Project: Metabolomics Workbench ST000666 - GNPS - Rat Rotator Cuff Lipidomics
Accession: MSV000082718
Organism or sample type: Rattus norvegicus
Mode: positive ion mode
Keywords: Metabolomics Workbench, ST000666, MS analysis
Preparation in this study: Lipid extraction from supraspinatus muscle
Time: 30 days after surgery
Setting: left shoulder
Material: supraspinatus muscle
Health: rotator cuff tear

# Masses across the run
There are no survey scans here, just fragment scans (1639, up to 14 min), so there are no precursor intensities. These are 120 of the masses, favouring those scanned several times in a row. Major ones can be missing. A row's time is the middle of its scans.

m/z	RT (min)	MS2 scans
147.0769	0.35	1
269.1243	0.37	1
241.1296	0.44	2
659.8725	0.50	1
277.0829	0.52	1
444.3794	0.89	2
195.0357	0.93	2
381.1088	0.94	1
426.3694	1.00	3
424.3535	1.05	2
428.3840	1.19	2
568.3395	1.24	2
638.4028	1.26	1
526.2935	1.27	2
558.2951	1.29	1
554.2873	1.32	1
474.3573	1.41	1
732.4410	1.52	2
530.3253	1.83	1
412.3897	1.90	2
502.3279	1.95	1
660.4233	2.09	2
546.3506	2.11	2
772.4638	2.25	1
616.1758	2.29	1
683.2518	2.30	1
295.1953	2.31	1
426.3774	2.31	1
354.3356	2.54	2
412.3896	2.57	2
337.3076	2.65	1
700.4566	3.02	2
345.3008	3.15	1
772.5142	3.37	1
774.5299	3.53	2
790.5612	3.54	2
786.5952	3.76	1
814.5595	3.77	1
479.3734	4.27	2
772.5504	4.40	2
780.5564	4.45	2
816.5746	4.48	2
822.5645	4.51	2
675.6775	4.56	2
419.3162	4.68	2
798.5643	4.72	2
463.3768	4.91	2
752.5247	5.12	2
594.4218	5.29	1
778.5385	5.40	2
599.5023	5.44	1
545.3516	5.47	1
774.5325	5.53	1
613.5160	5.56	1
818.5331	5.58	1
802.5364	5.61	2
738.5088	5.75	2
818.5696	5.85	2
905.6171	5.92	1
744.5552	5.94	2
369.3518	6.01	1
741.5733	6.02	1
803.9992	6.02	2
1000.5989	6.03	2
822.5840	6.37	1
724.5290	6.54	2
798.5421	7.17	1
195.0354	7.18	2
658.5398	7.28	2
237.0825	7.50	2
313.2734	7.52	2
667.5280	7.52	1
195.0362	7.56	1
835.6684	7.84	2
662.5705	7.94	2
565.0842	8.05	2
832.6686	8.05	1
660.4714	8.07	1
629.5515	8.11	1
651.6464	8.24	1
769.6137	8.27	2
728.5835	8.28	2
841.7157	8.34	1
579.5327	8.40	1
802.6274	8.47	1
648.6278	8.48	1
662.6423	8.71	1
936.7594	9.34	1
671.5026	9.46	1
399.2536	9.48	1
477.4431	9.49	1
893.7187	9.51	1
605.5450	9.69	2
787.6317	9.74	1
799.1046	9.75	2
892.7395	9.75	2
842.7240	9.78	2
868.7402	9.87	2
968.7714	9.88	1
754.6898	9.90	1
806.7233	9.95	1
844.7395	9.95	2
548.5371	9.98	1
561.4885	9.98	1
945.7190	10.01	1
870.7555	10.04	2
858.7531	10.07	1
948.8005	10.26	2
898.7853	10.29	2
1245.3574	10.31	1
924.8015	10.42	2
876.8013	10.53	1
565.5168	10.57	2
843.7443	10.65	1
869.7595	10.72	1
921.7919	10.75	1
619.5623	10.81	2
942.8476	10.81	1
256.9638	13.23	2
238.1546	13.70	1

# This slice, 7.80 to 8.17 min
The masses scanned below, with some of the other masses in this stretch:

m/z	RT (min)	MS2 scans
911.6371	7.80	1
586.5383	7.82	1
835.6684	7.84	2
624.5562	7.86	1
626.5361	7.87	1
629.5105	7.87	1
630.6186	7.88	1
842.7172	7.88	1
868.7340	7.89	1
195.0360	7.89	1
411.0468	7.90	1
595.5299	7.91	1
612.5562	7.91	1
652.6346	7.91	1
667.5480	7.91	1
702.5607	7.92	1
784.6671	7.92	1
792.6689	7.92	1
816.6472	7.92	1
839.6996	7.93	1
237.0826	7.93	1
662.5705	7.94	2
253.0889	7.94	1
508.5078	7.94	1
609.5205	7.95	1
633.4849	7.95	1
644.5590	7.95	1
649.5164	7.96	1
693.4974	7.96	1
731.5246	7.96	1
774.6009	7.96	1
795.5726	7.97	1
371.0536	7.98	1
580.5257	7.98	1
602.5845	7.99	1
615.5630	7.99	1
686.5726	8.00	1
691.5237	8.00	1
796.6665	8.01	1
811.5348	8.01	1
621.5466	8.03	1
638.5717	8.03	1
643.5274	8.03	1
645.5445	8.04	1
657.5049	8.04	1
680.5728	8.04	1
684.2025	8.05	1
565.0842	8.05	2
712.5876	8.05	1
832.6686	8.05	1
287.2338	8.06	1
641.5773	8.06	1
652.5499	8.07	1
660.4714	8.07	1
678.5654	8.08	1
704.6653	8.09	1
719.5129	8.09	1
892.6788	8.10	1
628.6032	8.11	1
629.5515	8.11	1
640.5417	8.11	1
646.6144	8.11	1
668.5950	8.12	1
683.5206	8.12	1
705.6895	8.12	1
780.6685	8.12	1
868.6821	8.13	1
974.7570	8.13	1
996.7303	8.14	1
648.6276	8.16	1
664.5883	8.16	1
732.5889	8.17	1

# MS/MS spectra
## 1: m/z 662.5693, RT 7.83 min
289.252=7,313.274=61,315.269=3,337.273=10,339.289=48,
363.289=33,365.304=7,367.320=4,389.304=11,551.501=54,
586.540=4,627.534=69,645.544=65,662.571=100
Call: diacylglycerol; DG 38:4; C41H72O5; [M+NH4]+.
Peaks: 662.571 precursor | 645.544 C41H73O5+ loss of NH3 | 627.534 C41H71O4+ loss of H2O + NH3 | 586.540 C35H72NO5+ loss of C6H4 | 551.501 C35H67O4+ | 389.304 C25H41O3+ | 367.320 C23H43O3+ | 365.304 C23H41O3+ | 363.289 C23H39O3+ | 339.289 C21H39O3+ | 337.273 C21H37O3+ | 315.269 C22H35O+ | 313.274 C19H37O3+ | 289.252 C20H33O+

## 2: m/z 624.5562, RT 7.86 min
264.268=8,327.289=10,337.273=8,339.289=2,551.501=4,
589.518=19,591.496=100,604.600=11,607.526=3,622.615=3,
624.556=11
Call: Composition C38H74NO5+; not identified further. Much of the strong signal is not assigned to this ion.

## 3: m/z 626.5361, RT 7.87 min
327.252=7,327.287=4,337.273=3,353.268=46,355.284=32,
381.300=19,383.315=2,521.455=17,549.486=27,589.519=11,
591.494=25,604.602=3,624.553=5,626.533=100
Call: Ion C37H72NO6+, likely [M+NH4]+ of C37H68O6; structure open. Estimated probability 0.97.
Peaks: 626.533 precursor | 549.486 C35H65O4+ loss of C2H7NO2 | 521.455 C33H61O4+ | 383.315 C23H43O4+ | 381.300 C23H41O4+ | 355.284 C21H39O4+ | 353.268 C21H37O4+ | 337.273 C21H37O3+ | 327.252 C19H35O4+

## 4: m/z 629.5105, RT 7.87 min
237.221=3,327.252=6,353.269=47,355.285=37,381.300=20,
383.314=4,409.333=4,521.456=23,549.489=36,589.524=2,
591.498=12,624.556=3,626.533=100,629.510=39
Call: Ion formula probably C38H70NaO5+. Another ion of the same compound would help confirm this. Estimated probability 0.85.
Peaks: 629.510 precursor | 381.300 C23H41O4+ | 355.285 C21H39O4+ | 353.269 C21H37O4+

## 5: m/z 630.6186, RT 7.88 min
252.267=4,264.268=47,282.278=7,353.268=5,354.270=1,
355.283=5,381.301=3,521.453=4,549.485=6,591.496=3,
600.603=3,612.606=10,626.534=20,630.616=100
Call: Composition C42H80NO2+; not identified further. Estimated probability 0.99. Class: Sphingolipids.
Peaks: 630.616 precursor | 612.606 C42H78NO+ loss of H2O | 282.278 C18H36NO+ | 264.268 C18H34N+

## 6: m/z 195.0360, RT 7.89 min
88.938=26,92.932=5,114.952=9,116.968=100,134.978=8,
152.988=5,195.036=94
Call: Reads as inorganic or metal-containing ion. Estimated probability 0.80.

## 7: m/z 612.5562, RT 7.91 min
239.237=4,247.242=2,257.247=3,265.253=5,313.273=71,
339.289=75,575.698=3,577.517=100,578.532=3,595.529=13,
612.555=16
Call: diacylglycerol; DG 16:0_18:1; C37H70O5; [M+NH4]+.
Peaks: 612.555 precursor | 595.529 C37H71O5+ loss of NH3 | 577.517 C37H69O4+ loss of H2O + NH3 | 339.289 C21H39O3+ | 313.273 C19H37O3+ | 265.253 C18H33O+ | 239.237 C16H31O+

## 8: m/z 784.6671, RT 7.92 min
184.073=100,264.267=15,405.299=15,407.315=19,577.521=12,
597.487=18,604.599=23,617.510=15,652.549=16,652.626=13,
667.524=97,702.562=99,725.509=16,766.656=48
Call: Neutral losses: H2O to 766.656, C5H8O4 to 652.626.

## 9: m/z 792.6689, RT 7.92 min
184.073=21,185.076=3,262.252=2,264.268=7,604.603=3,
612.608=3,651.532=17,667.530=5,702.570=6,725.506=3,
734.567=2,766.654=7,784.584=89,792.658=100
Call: Ion formula probably C48H90NO7+. A better scan would help confirm this.

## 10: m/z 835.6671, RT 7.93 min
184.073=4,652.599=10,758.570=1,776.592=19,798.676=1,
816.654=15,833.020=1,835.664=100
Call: Probably SM 42:2;O2, C47H93N2O6P, as [M+Na]+. Estimated probability 0.86.
Peaks: 835.664 precursor | 798.676 C47H93NO6P+ loss of NNa | 776.592 C44H84NNaO6P+ loss of C3H9N

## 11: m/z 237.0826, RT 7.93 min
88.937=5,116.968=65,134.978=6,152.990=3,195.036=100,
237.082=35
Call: Reads as inorganic or metal-containing ion. Estimated probability 0.93.

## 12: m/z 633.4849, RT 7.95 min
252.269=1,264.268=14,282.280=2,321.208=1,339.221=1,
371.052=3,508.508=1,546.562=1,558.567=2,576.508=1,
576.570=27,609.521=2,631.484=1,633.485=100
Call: Comes out with scan 7, and together they fit one molecule, C37H70O5, as [M+NH4]+ there and [M+K]+ here. So this ion is probably C37H70KO5+.

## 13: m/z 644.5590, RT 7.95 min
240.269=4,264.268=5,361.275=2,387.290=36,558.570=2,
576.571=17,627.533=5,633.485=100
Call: Ion formula probably C41H74NO4+. A better scan would help confirm this.

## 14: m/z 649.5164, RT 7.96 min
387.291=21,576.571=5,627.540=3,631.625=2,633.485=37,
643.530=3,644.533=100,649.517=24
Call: Reads as inorganic or metal-containing ion. Estimated probability 0.80.

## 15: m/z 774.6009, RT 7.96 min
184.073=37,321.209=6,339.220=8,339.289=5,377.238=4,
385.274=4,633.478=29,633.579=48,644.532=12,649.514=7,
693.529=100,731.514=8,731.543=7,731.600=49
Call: Ion formula probably C43H85NO8P+. Estimated probability 0.80.
Peaks: 649.514 C36H74O7P+ | 644.532 C41H73O3P+• | 633.579 C41H77O4+ | 385.274 C25H37O3+ | 339.289 C21H39O3+

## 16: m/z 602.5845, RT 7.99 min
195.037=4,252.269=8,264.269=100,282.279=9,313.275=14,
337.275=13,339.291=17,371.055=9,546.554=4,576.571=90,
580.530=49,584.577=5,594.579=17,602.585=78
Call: Precursor ion composition C40H76NO2+; no structure assigned.
Peaks: 602.585 precursor | 584.577 C40H74NO+ loss of H2O | 576.571 C38H74NO2+ loss of C2H2 | 313.275 C22H35N+• | 282.279 C18H36NO+ | 264.269 C18H34N+ | 252.269 C17H34N+

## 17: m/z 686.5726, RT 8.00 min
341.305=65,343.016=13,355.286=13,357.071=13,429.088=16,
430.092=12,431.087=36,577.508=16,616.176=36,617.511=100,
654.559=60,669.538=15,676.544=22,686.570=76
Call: Ion formula probably C43H76NO5+.

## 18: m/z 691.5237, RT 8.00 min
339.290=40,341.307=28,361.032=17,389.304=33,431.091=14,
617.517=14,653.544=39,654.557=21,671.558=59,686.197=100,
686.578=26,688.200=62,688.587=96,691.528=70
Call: Ion formula probably C43H72NaO5+. Another ion of the same compound would help confirm this. Much of the strong signal is not assigned to this ion.

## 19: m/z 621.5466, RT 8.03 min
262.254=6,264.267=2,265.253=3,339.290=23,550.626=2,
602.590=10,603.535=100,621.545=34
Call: Ion C39H73O5+, likely [M+H]+ of C39H72O5; structure open. Estimated probability 0.97. Class: Glycerolipids.
Peaks: 621.545 precursor | 603.535 C39H71O4+ loss of H2O | 339.290 C21H39O3+

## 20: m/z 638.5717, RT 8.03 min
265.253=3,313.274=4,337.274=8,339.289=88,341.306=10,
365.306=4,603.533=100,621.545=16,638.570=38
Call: Comes out with scan 19, and the two masses fit one molecule, C39H72O5, as [M+H]+ there and [M+NH4]+ here. The fragments point to diacylglycerol: DG 18:1_18:1, C39H72O5, [M+NH4]+.
Peaks: 638.570 precursor | 621.545 C39H73O5+ loss of NH3 | 603.533 C39H71O4+ loss of H2O + NH3 | 365.306 C23H41O3+ | 341.306 C21H41O3+ | 339.289 C21H39O3+ | 337.274 C21H37O3+ | 313.274 C19H37O3+

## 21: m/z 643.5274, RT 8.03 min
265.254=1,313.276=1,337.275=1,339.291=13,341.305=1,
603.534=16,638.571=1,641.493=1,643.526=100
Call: Comes out with scan 20, and together they fit one molecule, C39H72O5, as [M+NH4]+ there and [M+Na]+ here. The ion is then C39H72NaO5+.
Peaks: 643.526 precursor | 341.305 C21H41O3+ | 339.291 C21H39O3+ | 337.275 C21H37O3+

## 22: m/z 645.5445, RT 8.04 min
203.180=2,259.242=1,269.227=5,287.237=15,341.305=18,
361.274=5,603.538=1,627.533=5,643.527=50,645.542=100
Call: Ion formula probably C41H73O5+.

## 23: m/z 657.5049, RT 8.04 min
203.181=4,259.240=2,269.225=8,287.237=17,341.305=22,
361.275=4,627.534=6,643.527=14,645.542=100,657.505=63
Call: Ion formula probably C39H70NaO6+. Another ion of the same compound would help confirm this. Much of the strong signal is not assigned to this ion.

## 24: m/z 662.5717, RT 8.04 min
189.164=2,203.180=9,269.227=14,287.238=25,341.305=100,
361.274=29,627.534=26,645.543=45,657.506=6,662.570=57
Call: DG 18:0_20:4, C41H72O5, [M+NH4]+; diacylglycerol by its class-specific fragments.
Peaks: 662.570 precursor | 645.543 C41H73O5+ loss of NH3 | 627.534 C41H71O4+ loss of H2O + NH3 | 361.274 C23H37O3+ | 341.305 C21H41O3+ | 287.238 C20H31O+ | 269.227 C20H29+ | 203.180 C15H23+

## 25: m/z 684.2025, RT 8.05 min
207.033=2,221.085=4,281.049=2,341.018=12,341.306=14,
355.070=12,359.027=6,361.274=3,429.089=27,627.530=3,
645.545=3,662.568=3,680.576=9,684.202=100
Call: Reads as siloxane background ion. A better scan would help confirm this. Estimated probability 0.93.

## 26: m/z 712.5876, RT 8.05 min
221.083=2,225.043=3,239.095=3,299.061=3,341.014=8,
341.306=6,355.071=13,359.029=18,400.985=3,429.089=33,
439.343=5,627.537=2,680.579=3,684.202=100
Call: Reads as siloxane background ion. Estimated probability 0.95.

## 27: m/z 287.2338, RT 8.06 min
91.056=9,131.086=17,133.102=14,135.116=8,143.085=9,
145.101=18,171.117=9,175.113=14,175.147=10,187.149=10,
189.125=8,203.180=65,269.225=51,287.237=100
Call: By mass alone: 135.116 C10H15+.

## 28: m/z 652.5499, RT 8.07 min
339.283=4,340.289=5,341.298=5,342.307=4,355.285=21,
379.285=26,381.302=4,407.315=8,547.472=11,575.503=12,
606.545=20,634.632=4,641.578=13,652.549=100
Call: Composition C39H74NO6+; not identified further. Estimated probability 0.91. Class: Glycerolipids.
Peaks: 652.549 precursor | 606.545 C38H72NO4+ loss of CH2O2 | 575.503 C37H67O4+ loss of C2H7NO2 | 547.472 C35H63O4+ | 407.315 C25H43O4+ | 379.285 C23H39O4+ | 355.285 C21H39O4+

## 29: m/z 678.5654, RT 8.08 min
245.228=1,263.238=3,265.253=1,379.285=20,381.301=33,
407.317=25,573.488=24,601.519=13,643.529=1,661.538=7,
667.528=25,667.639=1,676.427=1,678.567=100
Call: Ion C41H76NO6+, likely [M+NH4]+ of C41H72O6; structure open. Estimated probability 0.97.
Peaks: 678.567 precursor | 661.538 C41H73O6+ loss of NH3 | 601.519 C39H69O4+ loss of C2H7NO2 | 573.488 C37H65O4+ | 407.317 C25H43O4+ | 381.301 C23H41O4+ | 379.285 C23H39O4+ | 263.238 C18H31O+

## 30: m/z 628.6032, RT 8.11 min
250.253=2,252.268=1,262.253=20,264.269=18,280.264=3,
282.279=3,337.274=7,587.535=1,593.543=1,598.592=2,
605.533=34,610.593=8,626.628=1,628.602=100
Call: Composition C42H78NO2+; not identified further. Estimated probability 0.91.
Peaks: 628.602 precursor | 610.593 C42H76NO+ loss of H2O | 598.592 C41H76NO+ loss of CH2O | 282.279 C18H36NO+ | 280.264 C18H34NO+ | 264.269 C18H34N+ | 262.253 C18H32N+ | 252.268 C17H34N+ | 250.253 C17H32N+

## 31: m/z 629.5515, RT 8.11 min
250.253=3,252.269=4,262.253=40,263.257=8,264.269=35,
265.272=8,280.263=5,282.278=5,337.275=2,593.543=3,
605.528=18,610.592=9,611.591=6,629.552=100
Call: Ion formula probably C37H74NO6+. The selected precursor is its M+1 isotope peak. Estimated probability 0.56.

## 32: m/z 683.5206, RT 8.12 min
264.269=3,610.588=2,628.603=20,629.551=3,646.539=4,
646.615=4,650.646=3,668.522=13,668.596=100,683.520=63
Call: Comes out with scan 29, and together they fit one molecule, C41H72O6, as [M+NH4]+ there and [M+Na]+ here. That would make the ion C41H72NaO6+.

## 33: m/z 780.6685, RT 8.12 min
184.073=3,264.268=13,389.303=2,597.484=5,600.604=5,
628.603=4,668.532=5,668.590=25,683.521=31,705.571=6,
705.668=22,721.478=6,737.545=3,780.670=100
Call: Ion formula probably C47H90NO7+. A better scan would help confirm this.

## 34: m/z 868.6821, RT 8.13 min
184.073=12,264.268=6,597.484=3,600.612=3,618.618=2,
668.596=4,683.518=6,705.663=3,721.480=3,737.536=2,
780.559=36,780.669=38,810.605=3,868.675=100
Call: Ion formula probably C50H95NO8P+. A better scan would help confirm this.

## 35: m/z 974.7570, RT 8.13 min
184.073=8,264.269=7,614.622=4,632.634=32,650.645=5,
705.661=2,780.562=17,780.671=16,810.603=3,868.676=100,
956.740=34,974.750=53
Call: Tentatively the lipid Hex2Cer 42:1;O2 (C54H103NO13, [M+H]+). A better scan would help confirm this. Estimated probability 0.68.
Peaks: 974.750 precursor | 956.740 C54H102NO12+ loss of H2O | 868.676 C46H94NO13+ | 780.671 C47H90NO7+ | 650.645 C42H84NO3+ | 632.634 C42H82NO2+ | 614.622 C42H80NO+ | 264.269 C18H34N+

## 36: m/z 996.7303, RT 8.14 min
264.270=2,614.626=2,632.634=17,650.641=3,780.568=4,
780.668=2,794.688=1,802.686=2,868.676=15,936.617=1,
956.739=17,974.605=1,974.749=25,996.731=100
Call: Ion formula probably C54H103NNaO13+. Another ion of the same compound would help confirm this. Estimated probability 0.71.
Peaks: 996.731 precursor | 802.686 C48H93NNaO6+ | 650.641 C42H84NO3+ | 614.626 C42H80NO+ | 264.270 C18H34N+

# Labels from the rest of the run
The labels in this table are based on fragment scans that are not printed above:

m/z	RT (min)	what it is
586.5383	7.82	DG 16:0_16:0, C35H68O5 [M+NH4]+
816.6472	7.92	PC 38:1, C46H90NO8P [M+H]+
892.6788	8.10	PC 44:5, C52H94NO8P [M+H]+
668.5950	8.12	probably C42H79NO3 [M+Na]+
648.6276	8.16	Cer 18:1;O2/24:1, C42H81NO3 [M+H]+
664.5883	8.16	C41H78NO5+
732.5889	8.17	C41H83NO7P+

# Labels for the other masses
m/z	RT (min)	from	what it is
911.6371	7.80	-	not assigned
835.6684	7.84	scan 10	likely SM 42:2;O2, C47H93N2O6P [M+Na]+
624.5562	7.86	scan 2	probably C38H74NO5+ (the spectrum may be mixed)
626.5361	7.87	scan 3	probably C37H68O6 [M+NH4]+
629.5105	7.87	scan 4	tentatively C38H70NaO5+
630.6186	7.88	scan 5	C42H80NO2+
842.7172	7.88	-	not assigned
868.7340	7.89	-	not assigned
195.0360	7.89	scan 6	probably an inorganic or metal-containing ion
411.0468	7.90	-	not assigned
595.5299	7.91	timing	probably [M+H]+ of the molecule that gives 612.5562 (DG 16:0_18:1)
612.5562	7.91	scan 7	DG 16:0_18:1, C37H70O5 [M+NH4]+
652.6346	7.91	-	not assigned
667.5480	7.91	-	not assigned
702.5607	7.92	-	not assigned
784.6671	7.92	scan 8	not assigned
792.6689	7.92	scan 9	tentatively C48H90NO7+
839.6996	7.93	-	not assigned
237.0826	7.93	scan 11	probably an inorganic or metal-containing ion
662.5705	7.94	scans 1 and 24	DG 38:4, C41H72O5 [M+NH4]+
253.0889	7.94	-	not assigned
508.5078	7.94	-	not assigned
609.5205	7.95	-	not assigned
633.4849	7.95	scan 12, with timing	probably [M+K]+ of the molecule that gives 612.5562 (DG 16:0_18:1)
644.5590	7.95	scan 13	tentatively C41H74NO4+
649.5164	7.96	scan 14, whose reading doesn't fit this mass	not assigned
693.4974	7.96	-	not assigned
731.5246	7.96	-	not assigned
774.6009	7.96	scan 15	tentatively C43H85NO8P+
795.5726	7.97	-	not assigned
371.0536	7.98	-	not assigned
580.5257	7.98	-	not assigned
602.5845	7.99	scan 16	C40H76NO2+
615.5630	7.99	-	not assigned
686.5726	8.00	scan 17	tentatively C43H76NO5+
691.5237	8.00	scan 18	tentatively C43H72NaO5+ (the spectrum may be mixed)
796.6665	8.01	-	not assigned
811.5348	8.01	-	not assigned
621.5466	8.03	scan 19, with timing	probably [M+H]+ of the molecule that gives 638.5717 (DG 18:1_18:1)
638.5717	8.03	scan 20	DG 18:1_18:1, C39H72O5 [M+NH4]+
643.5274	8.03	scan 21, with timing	probably [M+Na]+ of the molecule that gives 638.5717 (DG 18:1_18:1)
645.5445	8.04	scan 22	tentatively C41H73O5+
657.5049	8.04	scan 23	tentatively C39H70NaO6+ (the spectrum may be mixed)
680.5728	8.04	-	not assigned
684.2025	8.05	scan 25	probably a siloxane background ion
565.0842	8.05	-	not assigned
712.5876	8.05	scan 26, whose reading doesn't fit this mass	not assigned
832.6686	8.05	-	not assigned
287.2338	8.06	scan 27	not assigned
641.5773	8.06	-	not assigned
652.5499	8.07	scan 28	C39H74NO6+
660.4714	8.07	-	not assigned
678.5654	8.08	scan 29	probably C41H72O6 [M+NH4]+
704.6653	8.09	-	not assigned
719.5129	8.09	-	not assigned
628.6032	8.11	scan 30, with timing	probably [M+H-H2O]+ of the molecule that gives 668.5950 (C42H79NO3)
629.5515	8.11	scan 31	perhaps an isotope peak of C37H74NO6+
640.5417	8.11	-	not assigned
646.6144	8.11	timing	probably [M+H]+ of the molecule that gives 668.5950 (C42H79NO3)
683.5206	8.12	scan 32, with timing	probably [M+Na]+ of the molecule that gives 678.5654 (C41H72O6)
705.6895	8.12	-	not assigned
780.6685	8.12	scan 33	tentatively C47H90NO7+
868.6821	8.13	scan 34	tentatively C50H95NO8P+
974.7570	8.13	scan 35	tentatively Hex2Cer 42:1;O2, C54H103NO13 [M+H]+
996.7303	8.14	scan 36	tentatively C54H103NNaO13+

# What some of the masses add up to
- At 7.91 min, 3 masses probably come from one molecule, DG 16:0_18:1 (C37H70O5): 612.5562 [M+NH4]+, 595.5299 [M+H]+ and 633.4849 [M+K]+.
- At 8.03 min, 3 masses probably come from one molecule, DG 18:1_18:1 (C39H72O5): 638.5717 [M+NH4]+, 621.5466 [M+H]+ and 643.5274 [M+Na]+.
- At 8.08 min, 2 masses probably come from one molecule, C41H72O6: 678.5654 [M+NH4]+ and 683.5206 [M+Na]+.
- At 8.12 min, 3 masses probably come from one molecule, C42H79NO3: 668.5950 [M+Na]+, 646.6144 [M+H]+ and 628.6032 [M+H-H2O]+.